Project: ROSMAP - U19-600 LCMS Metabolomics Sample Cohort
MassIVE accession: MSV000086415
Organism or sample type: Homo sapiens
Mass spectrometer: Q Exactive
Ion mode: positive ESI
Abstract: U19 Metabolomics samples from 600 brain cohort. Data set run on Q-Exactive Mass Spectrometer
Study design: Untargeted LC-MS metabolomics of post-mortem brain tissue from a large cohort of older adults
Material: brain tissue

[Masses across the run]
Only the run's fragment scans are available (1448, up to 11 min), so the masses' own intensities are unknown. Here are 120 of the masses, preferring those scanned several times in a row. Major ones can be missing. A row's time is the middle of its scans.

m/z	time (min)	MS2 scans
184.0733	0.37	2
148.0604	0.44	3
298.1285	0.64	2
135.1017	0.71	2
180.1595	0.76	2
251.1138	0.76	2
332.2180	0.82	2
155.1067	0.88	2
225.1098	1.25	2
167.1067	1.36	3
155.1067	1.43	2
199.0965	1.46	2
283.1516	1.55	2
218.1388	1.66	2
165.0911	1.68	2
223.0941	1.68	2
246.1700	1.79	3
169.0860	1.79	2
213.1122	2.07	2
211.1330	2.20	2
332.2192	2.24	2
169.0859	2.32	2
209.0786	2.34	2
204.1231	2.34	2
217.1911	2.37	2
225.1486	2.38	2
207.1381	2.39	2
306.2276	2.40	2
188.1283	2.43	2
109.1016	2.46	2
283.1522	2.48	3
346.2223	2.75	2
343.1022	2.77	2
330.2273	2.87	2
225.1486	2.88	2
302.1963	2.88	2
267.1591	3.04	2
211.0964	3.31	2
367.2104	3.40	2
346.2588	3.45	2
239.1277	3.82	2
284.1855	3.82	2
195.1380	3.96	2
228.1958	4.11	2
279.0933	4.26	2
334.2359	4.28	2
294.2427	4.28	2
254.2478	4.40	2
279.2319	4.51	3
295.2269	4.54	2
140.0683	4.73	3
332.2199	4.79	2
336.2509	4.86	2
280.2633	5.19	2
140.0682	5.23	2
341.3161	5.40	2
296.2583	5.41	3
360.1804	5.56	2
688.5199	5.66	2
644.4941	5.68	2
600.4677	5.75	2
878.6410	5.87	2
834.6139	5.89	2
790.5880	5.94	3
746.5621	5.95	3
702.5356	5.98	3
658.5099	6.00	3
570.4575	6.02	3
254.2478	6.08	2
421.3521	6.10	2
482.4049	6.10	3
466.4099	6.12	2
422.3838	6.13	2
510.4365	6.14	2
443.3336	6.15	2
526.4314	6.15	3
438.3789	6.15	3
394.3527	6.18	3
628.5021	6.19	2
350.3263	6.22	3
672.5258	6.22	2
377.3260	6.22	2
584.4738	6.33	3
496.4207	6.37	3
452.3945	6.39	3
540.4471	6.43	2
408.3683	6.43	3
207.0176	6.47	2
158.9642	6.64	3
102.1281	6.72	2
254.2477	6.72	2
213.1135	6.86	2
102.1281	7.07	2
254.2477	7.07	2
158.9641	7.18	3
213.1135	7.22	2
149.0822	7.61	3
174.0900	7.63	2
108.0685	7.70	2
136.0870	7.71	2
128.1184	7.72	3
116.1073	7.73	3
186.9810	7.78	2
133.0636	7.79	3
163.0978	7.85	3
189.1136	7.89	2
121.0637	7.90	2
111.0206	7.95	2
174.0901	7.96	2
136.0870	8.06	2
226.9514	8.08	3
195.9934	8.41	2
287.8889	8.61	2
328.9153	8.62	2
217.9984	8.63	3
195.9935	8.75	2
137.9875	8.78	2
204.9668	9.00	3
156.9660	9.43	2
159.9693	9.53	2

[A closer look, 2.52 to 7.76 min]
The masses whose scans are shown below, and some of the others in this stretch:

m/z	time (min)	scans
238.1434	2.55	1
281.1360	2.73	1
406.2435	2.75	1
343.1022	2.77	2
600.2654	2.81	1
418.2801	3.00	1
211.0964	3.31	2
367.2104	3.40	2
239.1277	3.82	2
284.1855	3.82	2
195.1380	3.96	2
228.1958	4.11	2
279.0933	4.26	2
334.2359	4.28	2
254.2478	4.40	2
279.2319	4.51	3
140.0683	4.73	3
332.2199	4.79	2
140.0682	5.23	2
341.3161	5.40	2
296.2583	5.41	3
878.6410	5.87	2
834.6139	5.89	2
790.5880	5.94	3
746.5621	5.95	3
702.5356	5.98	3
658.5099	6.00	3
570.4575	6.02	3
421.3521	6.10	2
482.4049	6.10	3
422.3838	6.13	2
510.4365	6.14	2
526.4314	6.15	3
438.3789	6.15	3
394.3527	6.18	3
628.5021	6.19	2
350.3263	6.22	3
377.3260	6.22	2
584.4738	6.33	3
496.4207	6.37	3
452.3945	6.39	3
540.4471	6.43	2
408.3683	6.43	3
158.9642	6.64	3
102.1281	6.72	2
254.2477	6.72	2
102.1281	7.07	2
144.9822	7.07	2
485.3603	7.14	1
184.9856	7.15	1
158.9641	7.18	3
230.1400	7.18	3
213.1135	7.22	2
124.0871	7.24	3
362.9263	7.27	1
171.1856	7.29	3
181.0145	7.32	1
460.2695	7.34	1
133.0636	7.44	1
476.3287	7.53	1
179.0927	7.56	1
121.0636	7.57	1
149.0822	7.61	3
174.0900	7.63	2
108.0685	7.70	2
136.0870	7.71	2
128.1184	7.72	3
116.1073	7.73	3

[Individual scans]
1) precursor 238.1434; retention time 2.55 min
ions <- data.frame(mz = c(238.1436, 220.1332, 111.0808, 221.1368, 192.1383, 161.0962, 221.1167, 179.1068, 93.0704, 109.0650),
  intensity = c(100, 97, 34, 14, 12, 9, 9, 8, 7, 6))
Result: Assigned ions: 220.1332 C13H18NO2+, 192.1383 C12H18NO+, 179.1068 C11H15O2+, 161.0962 C11H13O+, 111.0808 C7H11O+, 93.0704 C7H9+. Composition C13H20NO3+; not identified further.

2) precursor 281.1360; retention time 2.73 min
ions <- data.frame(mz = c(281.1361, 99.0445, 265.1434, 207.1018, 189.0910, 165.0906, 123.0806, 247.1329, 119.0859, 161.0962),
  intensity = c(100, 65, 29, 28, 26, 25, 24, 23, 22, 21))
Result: Composition C13H22NaO5+; not identified further. This ion alone may not settle the call.

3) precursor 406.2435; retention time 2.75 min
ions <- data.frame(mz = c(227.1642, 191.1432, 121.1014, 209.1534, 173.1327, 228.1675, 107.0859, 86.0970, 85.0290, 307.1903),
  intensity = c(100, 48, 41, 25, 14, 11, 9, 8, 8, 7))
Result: Likely formula C19H32O8 ([M+NH4]+, ion C19H36NO8+).

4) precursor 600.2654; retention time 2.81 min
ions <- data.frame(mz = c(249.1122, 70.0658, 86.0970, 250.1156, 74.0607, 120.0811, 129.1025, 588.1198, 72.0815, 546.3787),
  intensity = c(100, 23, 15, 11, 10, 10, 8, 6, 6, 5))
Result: Composition C28H42NO13+; not identified further. Class: Lignan glycosides.

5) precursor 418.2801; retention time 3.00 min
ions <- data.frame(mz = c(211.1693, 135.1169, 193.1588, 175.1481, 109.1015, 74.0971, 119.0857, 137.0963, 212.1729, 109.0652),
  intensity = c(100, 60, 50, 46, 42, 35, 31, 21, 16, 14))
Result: Fragments: 211.1693 C13H23O2+, 193.1588 C13H21O+, 135.1169 C10H15+. Composition C21H40NO7+; not identified further.

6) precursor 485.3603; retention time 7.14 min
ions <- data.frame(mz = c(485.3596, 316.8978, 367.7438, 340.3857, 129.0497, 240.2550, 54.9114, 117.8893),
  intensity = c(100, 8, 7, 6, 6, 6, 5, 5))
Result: Composition C29H50NaO4+; not identified further. This ion alone may not settle the call.

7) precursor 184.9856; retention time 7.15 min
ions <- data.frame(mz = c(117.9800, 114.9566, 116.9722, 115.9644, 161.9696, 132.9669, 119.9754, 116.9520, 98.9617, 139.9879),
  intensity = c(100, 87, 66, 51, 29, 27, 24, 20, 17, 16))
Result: Likely inorganic or metal-containing ion. This scan alone may not settle the call.

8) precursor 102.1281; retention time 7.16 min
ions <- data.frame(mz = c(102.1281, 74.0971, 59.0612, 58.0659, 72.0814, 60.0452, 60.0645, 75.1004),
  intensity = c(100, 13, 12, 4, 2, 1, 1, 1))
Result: Mass differences fit C2H4 to 74.0971. Fragments: 74.0971 C4H12N+, 72.0814 C4H10N+, 58.0659 C3H8N+. [M+H]+ of C6H15N, probably Triethylamine, CCN(CC)CC. Class: Organonitrogen compounds.
Possible structures for C6H15N [M+H]+ (probability):
0.79 Triethylamine, CCN(CC)CC
0.21 none of these

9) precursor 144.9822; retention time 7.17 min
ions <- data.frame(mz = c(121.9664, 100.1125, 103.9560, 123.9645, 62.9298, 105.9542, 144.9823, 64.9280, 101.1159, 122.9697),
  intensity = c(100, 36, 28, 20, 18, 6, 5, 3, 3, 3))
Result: Likely inorganic or metal-containing ion.

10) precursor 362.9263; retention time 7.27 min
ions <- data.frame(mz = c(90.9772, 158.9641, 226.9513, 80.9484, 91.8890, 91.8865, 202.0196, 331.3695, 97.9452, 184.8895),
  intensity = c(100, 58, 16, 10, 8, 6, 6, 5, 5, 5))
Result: Likely salt cluster ion.

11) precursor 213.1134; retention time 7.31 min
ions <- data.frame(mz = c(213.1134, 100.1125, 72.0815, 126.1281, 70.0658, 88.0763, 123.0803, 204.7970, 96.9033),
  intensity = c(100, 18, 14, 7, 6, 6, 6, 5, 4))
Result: Ion formula probably C12H13N4+. This ion alone may not settle the call.

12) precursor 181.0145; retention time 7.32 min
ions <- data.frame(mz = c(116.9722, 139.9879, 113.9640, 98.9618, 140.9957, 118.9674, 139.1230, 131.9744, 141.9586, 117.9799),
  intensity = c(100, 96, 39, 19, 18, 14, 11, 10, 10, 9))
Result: Likely inorganic or metal-containing ion.

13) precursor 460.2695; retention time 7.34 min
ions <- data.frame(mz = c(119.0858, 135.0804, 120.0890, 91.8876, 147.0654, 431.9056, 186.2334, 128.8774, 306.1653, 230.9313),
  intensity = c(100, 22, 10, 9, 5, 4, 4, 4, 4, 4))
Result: Ion formula probably C26H38NO6+. This scan alone may not settle the call.

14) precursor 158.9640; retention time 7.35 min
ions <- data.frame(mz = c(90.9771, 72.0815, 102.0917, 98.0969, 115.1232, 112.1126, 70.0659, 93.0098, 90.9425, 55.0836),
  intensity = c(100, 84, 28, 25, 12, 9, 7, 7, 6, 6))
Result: Likely salt cluster ion. This scan alone may not settle the call.

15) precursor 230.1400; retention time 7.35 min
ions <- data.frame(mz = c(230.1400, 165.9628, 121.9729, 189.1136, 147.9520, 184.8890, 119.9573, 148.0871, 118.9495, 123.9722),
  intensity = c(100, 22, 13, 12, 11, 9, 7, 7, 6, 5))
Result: Ion formula probably C12H16N5+. This scan alone may not settle the call.

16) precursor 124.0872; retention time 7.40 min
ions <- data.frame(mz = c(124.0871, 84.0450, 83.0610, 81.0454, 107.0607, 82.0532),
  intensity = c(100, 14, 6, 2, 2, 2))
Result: Mass differences fit NH3 to 107.0607. Fragments: 107.0607 C6H7N2+, 83.0610 C4H7N2+, 81.0454 C4H5N2+. Ion formula probably C6H10N3+.

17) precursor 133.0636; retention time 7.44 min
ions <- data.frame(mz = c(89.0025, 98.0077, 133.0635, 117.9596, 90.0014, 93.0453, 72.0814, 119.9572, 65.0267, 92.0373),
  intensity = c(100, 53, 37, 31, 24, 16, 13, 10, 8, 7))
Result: Small ions: 93.0453 C5H5N2+.

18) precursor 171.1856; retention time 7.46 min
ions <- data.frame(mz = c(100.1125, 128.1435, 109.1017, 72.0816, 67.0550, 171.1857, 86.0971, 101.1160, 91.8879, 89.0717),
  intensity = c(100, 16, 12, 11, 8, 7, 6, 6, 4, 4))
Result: Fragment formulas: 128.1435 C8H18N+, 100.1125 C6H14N+. Likely formula C10H22N2 ([M+H]+, ion C10H23N2+).

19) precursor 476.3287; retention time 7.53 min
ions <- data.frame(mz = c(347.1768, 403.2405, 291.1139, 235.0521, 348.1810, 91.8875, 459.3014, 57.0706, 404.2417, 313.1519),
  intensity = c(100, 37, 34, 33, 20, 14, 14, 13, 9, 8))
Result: Peaks explained: 403.2405 C24H36O3P+, 235.0521 C12H12O3P+. Ion formula probably C28H47NO3P+.

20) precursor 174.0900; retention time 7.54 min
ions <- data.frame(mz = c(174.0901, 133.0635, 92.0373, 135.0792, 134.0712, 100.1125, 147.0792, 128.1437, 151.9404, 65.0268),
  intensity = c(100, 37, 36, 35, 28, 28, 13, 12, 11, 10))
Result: Mass differences fit HCN to 147.0792. Small ions: 134.0712 C7H8N3+.

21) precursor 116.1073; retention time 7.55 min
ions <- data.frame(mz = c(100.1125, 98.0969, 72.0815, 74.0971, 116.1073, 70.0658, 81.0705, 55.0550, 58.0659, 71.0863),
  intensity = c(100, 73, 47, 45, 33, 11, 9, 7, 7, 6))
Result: Mass differences fit H2O to 98.0969, C2H2O to 74.0971, C2H6O to 70.0658. Peaks explained: 98.0969 C6H12N+, 74.0971 C4H12N+, 72.0815 C4H10N+. Composition C6H14NO+; not identified further. Class: Organooxygen compounds.

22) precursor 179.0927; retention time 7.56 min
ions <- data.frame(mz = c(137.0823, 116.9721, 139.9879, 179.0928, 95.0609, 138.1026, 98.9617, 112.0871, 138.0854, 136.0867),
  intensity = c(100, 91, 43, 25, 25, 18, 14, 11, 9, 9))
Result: Mass differences fit C2H2O to 137.0823. Composition C8H11N4O+; not identified further. This scan alone may not settle the call.

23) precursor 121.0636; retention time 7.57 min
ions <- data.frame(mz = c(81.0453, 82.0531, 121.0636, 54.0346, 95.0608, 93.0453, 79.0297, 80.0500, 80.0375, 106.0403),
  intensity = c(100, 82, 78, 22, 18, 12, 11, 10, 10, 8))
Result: Small ions: 106.0403 C5H4N3+, 93.0453 C5H5N2+, 81.0453 C4H5N2+, 80.0500 C5H6N+, 79.0297 C4H3N2+.

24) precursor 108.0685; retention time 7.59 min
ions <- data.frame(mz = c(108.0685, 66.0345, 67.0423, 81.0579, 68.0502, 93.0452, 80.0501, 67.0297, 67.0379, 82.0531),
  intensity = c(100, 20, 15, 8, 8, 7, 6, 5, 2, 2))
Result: Mass differences fit HCN to 81.0579. Small ions: 93.0452 C5H5N2+, 80.0501 C5H6N+.

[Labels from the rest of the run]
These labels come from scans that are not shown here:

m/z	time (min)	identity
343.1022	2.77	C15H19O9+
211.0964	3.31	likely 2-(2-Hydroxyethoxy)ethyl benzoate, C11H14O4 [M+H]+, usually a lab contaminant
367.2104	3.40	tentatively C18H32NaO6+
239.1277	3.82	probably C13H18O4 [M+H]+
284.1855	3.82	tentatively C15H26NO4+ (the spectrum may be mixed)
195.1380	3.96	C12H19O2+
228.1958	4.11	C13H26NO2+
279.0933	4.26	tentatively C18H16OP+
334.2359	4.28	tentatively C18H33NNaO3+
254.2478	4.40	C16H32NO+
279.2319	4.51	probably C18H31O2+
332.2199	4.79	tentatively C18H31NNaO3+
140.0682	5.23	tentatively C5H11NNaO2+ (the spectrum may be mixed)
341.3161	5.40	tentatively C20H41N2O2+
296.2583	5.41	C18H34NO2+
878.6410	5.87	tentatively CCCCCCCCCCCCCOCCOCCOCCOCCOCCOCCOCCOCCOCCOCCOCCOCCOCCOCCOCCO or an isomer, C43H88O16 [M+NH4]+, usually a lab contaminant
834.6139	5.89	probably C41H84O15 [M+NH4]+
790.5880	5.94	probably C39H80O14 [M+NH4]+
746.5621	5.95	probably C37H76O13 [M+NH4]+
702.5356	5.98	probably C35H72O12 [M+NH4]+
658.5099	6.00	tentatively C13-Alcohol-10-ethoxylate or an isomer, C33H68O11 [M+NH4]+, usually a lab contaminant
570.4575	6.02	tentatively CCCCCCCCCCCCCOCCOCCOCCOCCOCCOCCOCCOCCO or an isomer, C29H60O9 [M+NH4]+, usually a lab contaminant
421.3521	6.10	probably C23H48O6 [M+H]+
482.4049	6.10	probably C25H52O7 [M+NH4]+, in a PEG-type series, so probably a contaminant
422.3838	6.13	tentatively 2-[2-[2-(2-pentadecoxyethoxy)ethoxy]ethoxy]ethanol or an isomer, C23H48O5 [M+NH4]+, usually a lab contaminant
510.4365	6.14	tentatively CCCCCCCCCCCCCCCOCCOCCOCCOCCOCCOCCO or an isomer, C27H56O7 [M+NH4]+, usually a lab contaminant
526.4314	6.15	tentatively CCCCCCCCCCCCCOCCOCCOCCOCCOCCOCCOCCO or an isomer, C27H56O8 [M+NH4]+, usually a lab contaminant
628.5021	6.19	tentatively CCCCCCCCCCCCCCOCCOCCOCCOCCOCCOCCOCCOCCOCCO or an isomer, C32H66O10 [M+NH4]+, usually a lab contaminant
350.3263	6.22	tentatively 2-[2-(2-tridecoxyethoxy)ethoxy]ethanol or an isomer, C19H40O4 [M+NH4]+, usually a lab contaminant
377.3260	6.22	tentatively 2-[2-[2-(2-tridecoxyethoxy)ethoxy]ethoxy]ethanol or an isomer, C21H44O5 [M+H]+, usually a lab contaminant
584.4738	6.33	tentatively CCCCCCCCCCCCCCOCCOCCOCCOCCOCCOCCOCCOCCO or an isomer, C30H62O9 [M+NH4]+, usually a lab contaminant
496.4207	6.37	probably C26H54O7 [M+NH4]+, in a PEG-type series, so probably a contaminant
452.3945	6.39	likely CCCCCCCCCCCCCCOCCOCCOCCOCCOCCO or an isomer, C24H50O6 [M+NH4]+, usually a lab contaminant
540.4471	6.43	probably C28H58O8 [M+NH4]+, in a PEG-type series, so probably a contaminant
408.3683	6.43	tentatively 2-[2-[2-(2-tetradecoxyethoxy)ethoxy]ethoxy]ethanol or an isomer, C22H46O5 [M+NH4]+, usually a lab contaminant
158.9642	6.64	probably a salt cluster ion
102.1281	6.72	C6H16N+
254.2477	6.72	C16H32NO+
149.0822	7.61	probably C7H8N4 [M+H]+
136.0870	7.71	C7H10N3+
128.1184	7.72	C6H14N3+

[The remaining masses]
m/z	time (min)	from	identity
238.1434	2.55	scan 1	C13H20NO3+
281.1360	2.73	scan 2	probably C13H22NaO5+
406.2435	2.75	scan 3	probably C19H32O8 [M+NH4]+
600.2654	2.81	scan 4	C28H42NO13+
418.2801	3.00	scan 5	C21H40NO7+
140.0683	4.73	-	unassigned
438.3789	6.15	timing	probably [M+NH4]+ of the molecule that gives 421.3521 (C23H48O6)
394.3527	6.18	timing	probably [M+NH4]+ of the molecule that gives 377.3260 (C21H44O5), usually a lab contaminant
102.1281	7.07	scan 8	likely Triethylamine, C6H15N [M+H]+, usually a lab contaminant
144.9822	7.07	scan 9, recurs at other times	probably an inorganic or metal-containing ion (perhaps background, or a peak's tail)
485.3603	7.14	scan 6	probably C29H50NaO4+
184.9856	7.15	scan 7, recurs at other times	probably an inorganic or metal-containing ion (perhaps background, or a peak's tail)
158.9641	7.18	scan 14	probably a salt cluster ion
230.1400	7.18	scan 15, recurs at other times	tentatively C12H16N5+ (perhaps background, or a peak's tail)
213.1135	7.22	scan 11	tentatively C12H13N4+
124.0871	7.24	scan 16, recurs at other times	tentatively C6H10N3+ (perhaps background, or a peak's tail)
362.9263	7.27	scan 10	probably a salt cluster ion
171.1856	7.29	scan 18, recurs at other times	probably C10H22N2 [M+H]+ (perhaps background, or a peak's tail)
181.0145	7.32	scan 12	probably an inorganic or metal-containing ion
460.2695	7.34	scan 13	tentatively C26H38NO6+
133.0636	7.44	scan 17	unassigned
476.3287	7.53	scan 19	tentatively C28H47NO3P+
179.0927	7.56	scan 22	probably C8H11N4O+
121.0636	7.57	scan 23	unassigned
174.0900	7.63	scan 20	unassigned
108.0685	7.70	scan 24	unassigned
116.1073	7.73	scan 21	C6H14NO+

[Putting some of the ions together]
- At 6.10 min, 2 masses probably come from one molecule, C23H48O6: 421.3521 [M+H]+ and 438.3789 [M+NH4]+.
- At 6.22 min, 2 masses probably come from one molecule, tentatively 2-[2-[2-(2-tridecoxyethoxy)ethoxy]ethoxy]ethanol or an isomer (C21H44O5), usually a lab contaminant: 377.3260 [M+H]+ and 394.3527 [M+NH4]+.